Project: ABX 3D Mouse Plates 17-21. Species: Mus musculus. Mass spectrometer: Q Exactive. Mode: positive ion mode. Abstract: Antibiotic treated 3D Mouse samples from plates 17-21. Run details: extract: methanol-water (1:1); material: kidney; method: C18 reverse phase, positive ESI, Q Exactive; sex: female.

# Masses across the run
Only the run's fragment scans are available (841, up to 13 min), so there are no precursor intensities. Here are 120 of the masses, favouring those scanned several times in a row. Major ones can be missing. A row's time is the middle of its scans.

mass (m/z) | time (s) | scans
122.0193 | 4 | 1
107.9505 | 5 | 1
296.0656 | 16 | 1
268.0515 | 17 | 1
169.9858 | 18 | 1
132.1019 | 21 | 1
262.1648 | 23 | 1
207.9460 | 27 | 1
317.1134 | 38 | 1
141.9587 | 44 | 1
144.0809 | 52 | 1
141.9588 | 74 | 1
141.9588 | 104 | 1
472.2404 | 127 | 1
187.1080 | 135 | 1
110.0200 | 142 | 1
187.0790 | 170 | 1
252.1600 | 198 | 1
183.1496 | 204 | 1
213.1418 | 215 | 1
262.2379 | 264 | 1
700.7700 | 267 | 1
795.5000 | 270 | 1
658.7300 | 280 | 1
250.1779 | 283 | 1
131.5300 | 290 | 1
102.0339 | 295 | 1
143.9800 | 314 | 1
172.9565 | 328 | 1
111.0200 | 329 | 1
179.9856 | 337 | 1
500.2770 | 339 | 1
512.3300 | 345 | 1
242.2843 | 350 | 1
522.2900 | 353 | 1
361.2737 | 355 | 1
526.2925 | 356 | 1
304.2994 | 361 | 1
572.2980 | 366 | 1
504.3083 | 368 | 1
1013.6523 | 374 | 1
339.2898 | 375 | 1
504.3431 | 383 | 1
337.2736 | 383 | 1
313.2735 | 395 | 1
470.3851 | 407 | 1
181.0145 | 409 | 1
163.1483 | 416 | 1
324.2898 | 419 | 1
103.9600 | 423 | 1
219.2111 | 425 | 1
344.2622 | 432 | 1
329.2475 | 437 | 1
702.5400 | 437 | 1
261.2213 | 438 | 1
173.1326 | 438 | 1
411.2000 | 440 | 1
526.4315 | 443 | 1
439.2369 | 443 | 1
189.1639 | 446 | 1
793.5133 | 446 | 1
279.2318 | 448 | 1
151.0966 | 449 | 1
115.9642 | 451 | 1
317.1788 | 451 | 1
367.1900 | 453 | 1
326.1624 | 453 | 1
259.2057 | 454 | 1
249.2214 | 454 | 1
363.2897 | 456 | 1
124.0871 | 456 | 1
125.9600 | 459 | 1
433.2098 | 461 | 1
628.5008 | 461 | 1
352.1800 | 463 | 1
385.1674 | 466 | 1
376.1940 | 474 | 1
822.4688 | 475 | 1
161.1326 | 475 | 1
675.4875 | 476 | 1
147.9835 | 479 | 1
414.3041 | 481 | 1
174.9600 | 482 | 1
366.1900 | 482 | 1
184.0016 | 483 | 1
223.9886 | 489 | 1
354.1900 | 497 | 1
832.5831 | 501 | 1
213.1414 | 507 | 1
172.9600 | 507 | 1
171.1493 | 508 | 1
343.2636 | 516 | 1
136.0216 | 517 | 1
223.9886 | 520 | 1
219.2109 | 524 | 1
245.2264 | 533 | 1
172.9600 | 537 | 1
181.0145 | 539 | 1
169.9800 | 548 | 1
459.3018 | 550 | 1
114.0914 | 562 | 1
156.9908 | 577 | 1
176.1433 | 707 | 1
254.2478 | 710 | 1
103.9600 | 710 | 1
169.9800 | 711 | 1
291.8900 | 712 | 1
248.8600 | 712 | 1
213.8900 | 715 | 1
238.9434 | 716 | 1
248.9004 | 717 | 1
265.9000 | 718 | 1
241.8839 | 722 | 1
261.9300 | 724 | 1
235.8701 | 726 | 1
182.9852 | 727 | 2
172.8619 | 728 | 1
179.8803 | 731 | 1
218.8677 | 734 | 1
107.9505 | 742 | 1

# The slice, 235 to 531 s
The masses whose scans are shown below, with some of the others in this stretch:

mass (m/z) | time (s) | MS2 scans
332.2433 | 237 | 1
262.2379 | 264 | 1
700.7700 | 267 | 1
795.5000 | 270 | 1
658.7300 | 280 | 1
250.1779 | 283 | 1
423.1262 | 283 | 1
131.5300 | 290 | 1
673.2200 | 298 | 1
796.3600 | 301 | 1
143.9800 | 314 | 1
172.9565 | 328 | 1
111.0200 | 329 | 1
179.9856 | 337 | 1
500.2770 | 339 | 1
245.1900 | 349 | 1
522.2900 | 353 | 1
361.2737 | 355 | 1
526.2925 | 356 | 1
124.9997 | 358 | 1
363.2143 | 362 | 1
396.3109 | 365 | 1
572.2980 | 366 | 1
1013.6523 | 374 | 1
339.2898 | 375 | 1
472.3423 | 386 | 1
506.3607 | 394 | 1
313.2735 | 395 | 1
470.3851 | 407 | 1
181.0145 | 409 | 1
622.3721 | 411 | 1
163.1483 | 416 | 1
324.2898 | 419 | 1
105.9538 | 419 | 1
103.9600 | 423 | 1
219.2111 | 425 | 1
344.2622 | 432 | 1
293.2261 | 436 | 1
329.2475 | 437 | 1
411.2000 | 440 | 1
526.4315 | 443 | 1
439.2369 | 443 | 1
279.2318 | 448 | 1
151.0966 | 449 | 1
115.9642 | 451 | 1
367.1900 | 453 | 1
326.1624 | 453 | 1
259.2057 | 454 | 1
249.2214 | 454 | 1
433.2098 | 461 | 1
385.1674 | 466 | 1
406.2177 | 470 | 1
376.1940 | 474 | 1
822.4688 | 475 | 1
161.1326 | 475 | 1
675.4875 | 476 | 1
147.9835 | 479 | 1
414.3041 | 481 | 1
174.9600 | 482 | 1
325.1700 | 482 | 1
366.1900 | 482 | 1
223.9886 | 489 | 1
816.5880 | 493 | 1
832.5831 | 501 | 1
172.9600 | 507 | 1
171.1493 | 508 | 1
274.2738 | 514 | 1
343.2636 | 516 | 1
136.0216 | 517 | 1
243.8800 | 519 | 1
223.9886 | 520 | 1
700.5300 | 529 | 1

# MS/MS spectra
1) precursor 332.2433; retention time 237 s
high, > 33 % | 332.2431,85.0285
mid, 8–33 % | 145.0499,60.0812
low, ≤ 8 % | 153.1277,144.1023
CAR 10:0;O, C17H33NO5, [M+H]+; acylcarnitine by its class-specific fragments.
Peak formulas, by exact mass:
  m/z 60.0812 C3H10N+
  m/z 85.0285 C4H5O2+
  m/z 144.1023 C7H14NO2+
  m/z 145.0499 C6H9O4+
  m/z 332.2431 C17H34NO5+ precursor

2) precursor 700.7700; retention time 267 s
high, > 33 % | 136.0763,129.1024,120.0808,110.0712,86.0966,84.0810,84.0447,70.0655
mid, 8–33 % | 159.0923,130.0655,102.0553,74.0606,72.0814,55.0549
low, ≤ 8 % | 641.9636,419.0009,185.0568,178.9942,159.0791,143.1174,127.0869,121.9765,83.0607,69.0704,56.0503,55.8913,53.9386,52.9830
Ranked ion formulas (unconfirmed): C49H98N+, score 0.56. If C49H98N+: assigned ions: 69.0704 C5H9+, 55.0549 C4H7+.

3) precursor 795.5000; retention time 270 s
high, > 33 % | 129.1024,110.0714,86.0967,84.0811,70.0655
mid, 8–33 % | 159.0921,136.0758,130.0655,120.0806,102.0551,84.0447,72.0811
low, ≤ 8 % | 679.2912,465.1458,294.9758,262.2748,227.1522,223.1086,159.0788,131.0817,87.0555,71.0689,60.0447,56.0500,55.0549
Fragments with one fitting formula: 159.0921 C10H11N2+, 136.0758 C8H10NO+, 130.0655 C9H8N+, 129.1024 C6H13N2O+, 120.0806 C8H10N+, 110.0714 C5H8N3+, 102.0551 C4H8NO2+, 87.0555 C3H7N2O+, 86.0967 C5H12N+, 84.0811 C5H10N+, 84.0447 C4H6NO+, 72.0811 C4H10N+, 70.0655 C4H8N+, 60.0447 C2H6NO+, 56.0500 C3H6N+.

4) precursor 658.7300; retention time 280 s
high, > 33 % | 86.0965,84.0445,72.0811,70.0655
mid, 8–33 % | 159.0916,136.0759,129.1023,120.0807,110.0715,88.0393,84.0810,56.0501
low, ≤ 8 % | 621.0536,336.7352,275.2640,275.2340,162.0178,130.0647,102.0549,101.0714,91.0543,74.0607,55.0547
Fragments with one fitting formula: 159.0916 C10H11N2+, 136.0759 C8H10NO+, 130.0647 C9H8N+, 129.1023 C6H13N2O+, 120.0807 C8H10N+, 110.0715 C5H8N3+, 102.0549 C4H8NO2+, 101.0714 C4H9N2O+, 91.0543 C7H7+, 88.0393 C3H6NO2+, 86.0965 C5H12N+, 84.0810 C5H10N+, 84.0445 C4H6NO+, 72.0811 C4H10N+, 70.0655 C4H8N+, 56.0501 C3H6N+, 55.0547 C4H7+.

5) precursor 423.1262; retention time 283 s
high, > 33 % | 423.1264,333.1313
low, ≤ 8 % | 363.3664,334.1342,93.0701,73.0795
Likely formula C18H24O10 ([M+Na]+, ion C18H24NaO10+). Likely class: Carboxylic acids and derivatives.
Peak formulas, by exact mass:
  m/z 93.0701 C7H9+
  m/z 333.1313 C16H22NaO6+ (C2H2O4 lost)
  m/z 423.1264 C18H24NaO10+ precursor

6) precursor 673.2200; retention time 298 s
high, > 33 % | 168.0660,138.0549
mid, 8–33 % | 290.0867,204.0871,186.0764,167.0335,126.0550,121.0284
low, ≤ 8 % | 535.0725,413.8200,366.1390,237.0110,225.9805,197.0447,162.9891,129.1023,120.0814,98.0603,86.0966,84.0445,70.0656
Fragments with one fitting formula: 168.0660 C8H10NO3+, 138.0549 C7H8NO2+, 126.0550 C6H8NO2+, 86.0966 C5H12N+, 70.0656 C4H8N+. Ranked ion formulas (unconfirmed): C27H37N4O16+, score 0.31.

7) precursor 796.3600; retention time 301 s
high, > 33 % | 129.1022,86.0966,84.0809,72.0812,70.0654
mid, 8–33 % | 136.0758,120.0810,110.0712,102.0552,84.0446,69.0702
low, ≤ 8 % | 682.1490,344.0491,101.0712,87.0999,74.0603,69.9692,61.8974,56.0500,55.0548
Fragments with one fitting formula: 136.0758 C8H10NO+, 129.1022 C6H13N2O+, 120.0810 C8H10N+, 110.0712 C5H8N3+, 102.0552 C4H8NO2+, 101.0712 C4H9N2O+, 86.0966 C5H12N+, 84.0809 C5H10N+, 84.0446 C4H6NO+, 74.0603 C3H8NO+, 72.0812 C4H10N+, 70.0654 C4H8N+, 69.0702 C5H9+, 56.0500 C3H6N+, 55.0548 C4H7+.

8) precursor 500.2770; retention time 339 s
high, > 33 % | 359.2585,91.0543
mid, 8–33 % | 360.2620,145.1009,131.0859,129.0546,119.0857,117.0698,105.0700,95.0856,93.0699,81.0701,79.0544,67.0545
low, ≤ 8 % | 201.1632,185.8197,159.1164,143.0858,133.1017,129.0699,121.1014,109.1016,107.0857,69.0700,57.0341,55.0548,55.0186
LPE 20:5, C25H42NO7P, [M+H]+; lysophosphatidylethanolamine by its class-specific fragments.
Peak formulas, by exact mass:
  m/z 55.0186 C3H3O+
  m/z 55.0548 C4H7+
  m/z 57.0341 C3H5O+
  m/z 67.0545 C5H7+
  m/z 69.0700 C5H9+
  m/z 79.0544 C6H7+
  m/z 81.0701 C6H9+
  m/z 91.0543 C7H7+
  m/z 93.0699 C7H9+
  m/z 95.0856 C7H11+
  m/z 105.0700 C8H9+
  m/z 107.0857 C8H11+
  m/z 109.1016 C8H13+
  m/z 117.0698 C9H9+
  m/z 119.0857 C9H11+
  m/z 121.1014 C9H13+
  m/z 129.0546 C6H9O3+
  m/z 129.0699 C10H9+
  m/z 131.0859 C10H11+
  m/z 133.1017 C10H13+
  m/z 143.0858 C11H11+
  m/z 145.1009 C11H13+
  m/z 159.1164 C12H15+
  m/z 201.1632 C15H21+
  m/z 359.2585 C23H35O3+

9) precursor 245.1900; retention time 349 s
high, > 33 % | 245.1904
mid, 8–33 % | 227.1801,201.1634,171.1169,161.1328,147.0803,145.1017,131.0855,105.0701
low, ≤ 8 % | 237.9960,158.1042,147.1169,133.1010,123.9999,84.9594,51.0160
Composition C17H25O+; not identified further.
Peak formulas, by exact mass:
  m/z 105.0701 C8H9+
  m/z 131.0855 C10H11+
  m/z 133.1010 C10H13+
  m/z 145.1017 C11H13+
  m/z 147.0803 C10H11O+ (C7H14 lost)
  m/z 147.1169 C11H15+ (C6H10O lost)
  m/z 161.1328 C12H17+ (C5H8O lost)
  m/z 171.1169 C13H15+ (C4H10O lost)
  m/z 201.1634 C15H21+ (C2H4O lost)
  m/z 227.1801 C17H23+ (H2O lost)
  m/z 245.1904 C17H25O+ precursor

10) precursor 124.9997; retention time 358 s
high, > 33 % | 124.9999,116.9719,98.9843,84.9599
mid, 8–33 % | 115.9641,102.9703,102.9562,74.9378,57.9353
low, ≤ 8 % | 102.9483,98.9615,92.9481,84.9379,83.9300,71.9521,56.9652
Composition C2H6O4P+; not identified further. Possibly formed in the source. Some main peaks are unassigned, so the spectrum may be mixed.

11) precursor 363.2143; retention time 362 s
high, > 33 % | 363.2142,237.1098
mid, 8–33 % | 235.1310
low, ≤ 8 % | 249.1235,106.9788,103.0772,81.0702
Likely formula C19H32O5 ([M+Na]+, ion C19H32NaO5+).
Peak formulas, by exact mass:
  m/z 81.0702 C6H9+
  m/z 235.1310 C12H20NaO3+
  m/z 237.1098 C11H18NaO4+
  m/z 363.2142 C19H32NaO5+ precursor

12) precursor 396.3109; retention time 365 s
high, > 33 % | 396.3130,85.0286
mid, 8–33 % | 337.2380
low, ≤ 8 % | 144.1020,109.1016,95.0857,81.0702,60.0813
Level 3: CAR 16:2 | C23H41NO4 | [M+H]+.
Peak formulas, by exact mass:
  m/z 81.0702 C6H9+
  m/z 85.0286 C4H5O2+
  m/z 337.2380 C20H33O4+ (C3H9N lost)
  m/z 396.3130 C23H42NO4+ precursor

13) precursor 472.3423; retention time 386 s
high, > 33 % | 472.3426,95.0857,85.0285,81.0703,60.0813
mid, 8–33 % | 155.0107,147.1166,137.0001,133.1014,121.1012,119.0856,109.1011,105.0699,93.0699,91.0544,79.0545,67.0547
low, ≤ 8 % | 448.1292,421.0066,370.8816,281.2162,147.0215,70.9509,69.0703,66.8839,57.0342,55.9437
Composition C29H46NO4+; not identified further. Likely class: Fatty Acyls.
Peak formulas, by exact mass:
  m/z 57.0342 C3H5O+
  m/z 60.0813 C3H10N+
  m/z 67.0547 C5H7+
  m/z 69.0703 C5H9+
  m/z 79.0545 C6H7+
  m/z 81.0703 C6H9+
  m/z 85.0285 C4H5O2+
  m/z 91.0544 C7H7+
  m/z 93.0699 C7H9+
  m/z 95.0857 C7H11+
  m/z 105.0699 C8H9+
  m/z 109.1011 C8H13+
  m/z 119.0856 C9H11+
  m/z 121.1012 C9H13+
  m/z 133.1014 C10H13+
  m/z 147.1166 C11H15+
  m/z 472.3426 C29H46NO4+ precursor

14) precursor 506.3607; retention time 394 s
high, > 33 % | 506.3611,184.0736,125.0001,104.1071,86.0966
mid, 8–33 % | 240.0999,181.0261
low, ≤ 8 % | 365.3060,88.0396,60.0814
[M+H]+ of LPC O-18:2, C26H52NO6P.
Peak formulas, by exact mass:
  m/z 60.0814 C3H10N+
  m/z 86.0966 C5H12N+
  m/z 88.0396 C3H6NO2+
  m/z 104.1071 C5H14NO+
  m/z 125.0001 C2H6O4P+
  m/z 181.0261 C5H10O5P+
  m/z 184.0736 C5H15NO4P+
  m/z 240.0999 C8H19NO5P+
  m/z 506.3611 C26H53NO6P+ precursor

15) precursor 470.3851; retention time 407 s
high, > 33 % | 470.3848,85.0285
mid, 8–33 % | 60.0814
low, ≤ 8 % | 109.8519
Best ion formula, uncertain: C27H52NO5+. This ion alone may not settle the call.
Peak formulas, by exact mass:
  m/z 60.0814 C3H10N+
  m/z 85.0285 C4H5O2+
  m/z 470.3848 C27H52NO5+ precursor

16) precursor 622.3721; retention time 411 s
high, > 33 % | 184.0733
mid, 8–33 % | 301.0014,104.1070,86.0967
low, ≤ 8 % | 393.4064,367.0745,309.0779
Composition C30H57NO10P+; not identified further. Likely class: Glycerophospholipids.
Peak formulas, by exact mass:
  m/z 86.0967 C5H12N+
  m/z 104.1070 C5H14NO+
  m/z 184.0733 C5H15NO4P+

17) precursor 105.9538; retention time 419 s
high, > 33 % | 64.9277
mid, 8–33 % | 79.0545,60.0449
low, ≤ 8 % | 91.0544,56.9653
Likely inorganic or metal-containing ion.

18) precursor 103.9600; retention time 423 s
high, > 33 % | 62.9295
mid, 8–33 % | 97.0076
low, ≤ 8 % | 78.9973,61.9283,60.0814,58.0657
Likely inorganic or metal-containing ion.

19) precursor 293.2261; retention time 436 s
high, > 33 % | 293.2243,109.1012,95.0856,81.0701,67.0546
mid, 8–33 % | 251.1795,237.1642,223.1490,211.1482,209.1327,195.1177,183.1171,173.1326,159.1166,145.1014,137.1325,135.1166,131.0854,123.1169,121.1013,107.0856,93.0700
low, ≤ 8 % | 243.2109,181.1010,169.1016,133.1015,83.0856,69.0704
Mass differences fit C3H6 to 251.1795, C4H8 to 237.1642. Ranked ion formulas (unconfirmed): C22H29+, score 0.86. If C22H29+: assigned ions: 251.1795 C19H23+, 243.2109 C18H27+, 237.1642 C18H21+, 223.1490 C17H19+, 211.1482 C16H19+, 209.1327 C16H17+, 195.1177 C15H15+, 183.1171 C14H15+, 181.1010 C14H13+, 173.1326 C13H17+, 169.1016 C13H13+, 159.1166 C12H15+, 145.1014 C11H13+, 137.1325 C10H17+, 135.1166 C10H15+, 133.1015 C10H13+, 131.0854 C10H11+, 123.1169 C9H15+, 121.1013 C9H13+, 109.1012 C8H13+, 107.0856 C8H11+, 95.0856 C7H11+, 93.0700 C7H9+, 83.0856 C6H11+, 81.0701 C6H9+, 69.0704 C5H9+, 67.0546 C5H7+.

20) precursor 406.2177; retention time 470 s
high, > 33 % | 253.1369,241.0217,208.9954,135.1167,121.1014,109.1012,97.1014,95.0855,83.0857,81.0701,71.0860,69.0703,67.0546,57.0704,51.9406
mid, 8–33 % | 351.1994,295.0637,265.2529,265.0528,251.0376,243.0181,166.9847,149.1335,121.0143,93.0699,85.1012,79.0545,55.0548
Fragments with one fitting formula: 135.1167 C10H15+, 121.1014 C9H13+, 109.1012 C8H13+, 97.1014 C7H13+, 95.0855 C7H11+, 93.0699 C7H9+, 85.1012 C6H13+, 83.0857 C6H11+, 81.0701 C6H9+, 79.0545 C6H7+, 71.0860 C5H11+, 69.0703 C5H9+, 67.0546 C5H7+, 57.0704 C4H9+, 55.0548 C4H7+. Ranked ion formulas (unconfirmed): C29H28NO+, score 0.10.

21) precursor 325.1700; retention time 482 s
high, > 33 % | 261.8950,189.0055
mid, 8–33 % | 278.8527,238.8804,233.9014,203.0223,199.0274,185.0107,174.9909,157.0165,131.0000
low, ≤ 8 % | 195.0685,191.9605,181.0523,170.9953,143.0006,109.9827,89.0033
Likely calcium adduct ion: CaC11H31N3O3S+.

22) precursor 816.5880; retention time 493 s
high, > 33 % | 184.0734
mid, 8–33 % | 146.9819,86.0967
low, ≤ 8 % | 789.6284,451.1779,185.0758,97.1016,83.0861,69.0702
Best ion formula, uncertain: C46H84NNaO7P+. Likely class: Glycerophospholipids.
Peak formulas, by exact mass:
  m/z 69.0702 C5H9+
  m/z 86.0967 C5H12N+
  m/z 97.1016 C7H13+
  m/z 146.9819 C2H5NaO4P+

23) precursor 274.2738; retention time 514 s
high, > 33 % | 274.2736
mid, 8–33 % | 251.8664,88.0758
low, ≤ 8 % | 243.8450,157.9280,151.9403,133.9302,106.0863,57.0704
Composition C16H36NO2+; not identified further.

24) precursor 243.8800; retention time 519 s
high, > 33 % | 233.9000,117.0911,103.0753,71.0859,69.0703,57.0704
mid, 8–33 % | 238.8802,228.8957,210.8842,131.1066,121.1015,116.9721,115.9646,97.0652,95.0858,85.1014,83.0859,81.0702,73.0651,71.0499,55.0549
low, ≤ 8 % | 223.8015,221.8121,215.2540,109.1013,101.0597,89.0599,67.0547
Likely inorganic or metal-containing ion. A better scan would help confirm this.

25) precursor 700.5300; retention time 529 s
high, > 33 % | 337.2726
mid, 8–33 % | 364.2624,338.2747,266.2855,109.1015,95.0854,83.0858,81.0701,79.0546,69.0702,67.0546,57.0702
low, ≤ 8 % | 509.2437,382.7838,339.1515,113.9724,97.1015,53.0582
Composition C39H75NO7P+; not identified further.

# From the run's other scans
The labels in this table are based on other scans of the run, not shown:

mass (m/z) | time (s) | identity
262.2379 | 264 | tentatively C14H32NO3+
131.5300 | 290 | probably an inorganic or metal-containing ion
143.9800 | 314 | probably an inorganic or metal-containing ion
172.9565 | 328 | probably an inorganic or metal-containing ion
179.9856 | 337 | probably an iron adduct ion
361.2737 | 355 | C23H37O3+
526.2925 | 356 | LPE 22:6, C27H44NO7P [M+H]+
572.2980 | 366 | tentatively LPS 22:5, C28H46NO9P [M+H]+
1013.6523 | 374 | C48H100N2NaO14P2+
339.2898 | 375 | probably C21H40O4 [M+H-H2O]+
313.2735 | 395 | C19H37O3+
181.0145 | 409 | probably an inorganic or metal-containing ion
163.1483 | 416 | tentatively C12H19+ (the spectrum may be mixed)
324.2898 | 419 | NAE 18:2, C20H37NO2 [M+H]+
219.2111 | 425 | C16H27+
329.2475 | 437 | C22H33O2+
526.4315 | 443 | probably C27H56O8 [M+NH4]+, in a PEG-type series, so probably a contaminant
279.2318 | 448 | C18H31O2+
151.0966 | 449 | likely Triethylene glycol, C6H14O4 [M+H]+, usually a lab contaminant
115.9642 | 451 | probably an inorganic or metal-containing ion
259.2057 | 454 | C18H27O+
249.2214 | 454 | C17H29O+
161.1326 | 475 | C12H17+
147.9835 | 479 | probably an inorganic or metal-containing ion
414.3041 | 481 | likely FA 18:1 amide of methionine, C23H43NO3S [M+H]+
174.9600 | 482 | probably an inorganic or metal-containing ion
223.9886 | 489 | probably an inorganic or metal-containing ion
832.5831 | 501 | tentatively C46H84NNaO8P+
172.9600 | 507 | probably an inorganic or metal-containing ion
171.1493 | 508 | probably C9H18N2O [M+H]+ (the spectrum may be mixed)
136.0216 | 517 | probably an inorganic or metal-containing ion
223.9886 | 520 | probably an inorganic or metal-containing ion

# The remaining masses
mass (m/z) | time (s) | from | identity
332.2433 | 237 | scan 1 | CAR 10:0;O, C17H33NO5 [M+H]+
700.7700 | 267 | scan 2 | not assigned
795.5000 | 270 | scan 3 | not assigned
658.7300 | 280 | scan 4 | not assigned
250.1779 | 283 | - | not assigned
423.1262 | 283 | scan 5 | probably C18H24O10 [M+Na]+
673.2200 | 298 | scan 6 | not assigned
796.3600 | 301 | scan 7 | not assigned
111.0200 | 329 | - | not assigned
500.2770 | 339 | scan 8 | LPE 20:5, C25H42NO7P [M+H]+
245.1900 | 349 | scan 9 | C17H25O+
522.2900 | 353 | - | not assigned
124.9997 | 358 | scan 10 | probably C2H6O4P+ (the spectrum may be mixed)
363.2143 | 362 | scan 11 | probably C19H32O5 [M+Na]+
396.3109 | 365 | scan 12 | CAR 16:2, C23H41NO4 [M+H]+
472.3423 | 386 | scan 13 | C29H46NO4+
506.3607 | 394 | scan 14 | LPC O-18:2, C26H52NO6P [M+H]+
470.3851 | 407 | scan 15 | tentatively C27H52NO5+
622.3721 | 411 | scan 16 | C30H57NO10P+
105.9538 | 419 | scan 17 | probably an inorganic or metal-containing ion
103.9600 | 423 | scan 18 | probably an inorganic or metal-containing ion
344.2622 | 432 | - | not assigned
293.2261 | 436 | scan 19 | not assigned
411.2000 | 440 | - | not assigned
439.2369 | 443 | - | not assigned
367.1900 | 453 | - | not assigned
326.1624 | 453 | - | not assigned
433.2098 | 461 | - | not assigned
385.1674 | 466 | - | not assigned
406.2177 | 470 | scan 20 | not assigned
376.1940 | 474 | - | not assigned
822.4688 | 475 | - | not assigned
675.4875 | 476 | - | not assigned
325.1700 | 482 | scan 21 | probably a calcium adduct ion
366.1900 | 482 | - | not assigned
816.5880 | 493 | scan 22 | tentatively C46H84NNaO7P+
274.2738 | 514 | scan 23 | probably C16H36NO2+
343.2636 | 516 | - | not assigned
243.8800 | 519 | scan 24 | probably an inorganic or metal-containing ion
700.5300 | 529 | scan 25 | probably C39H75NO7P+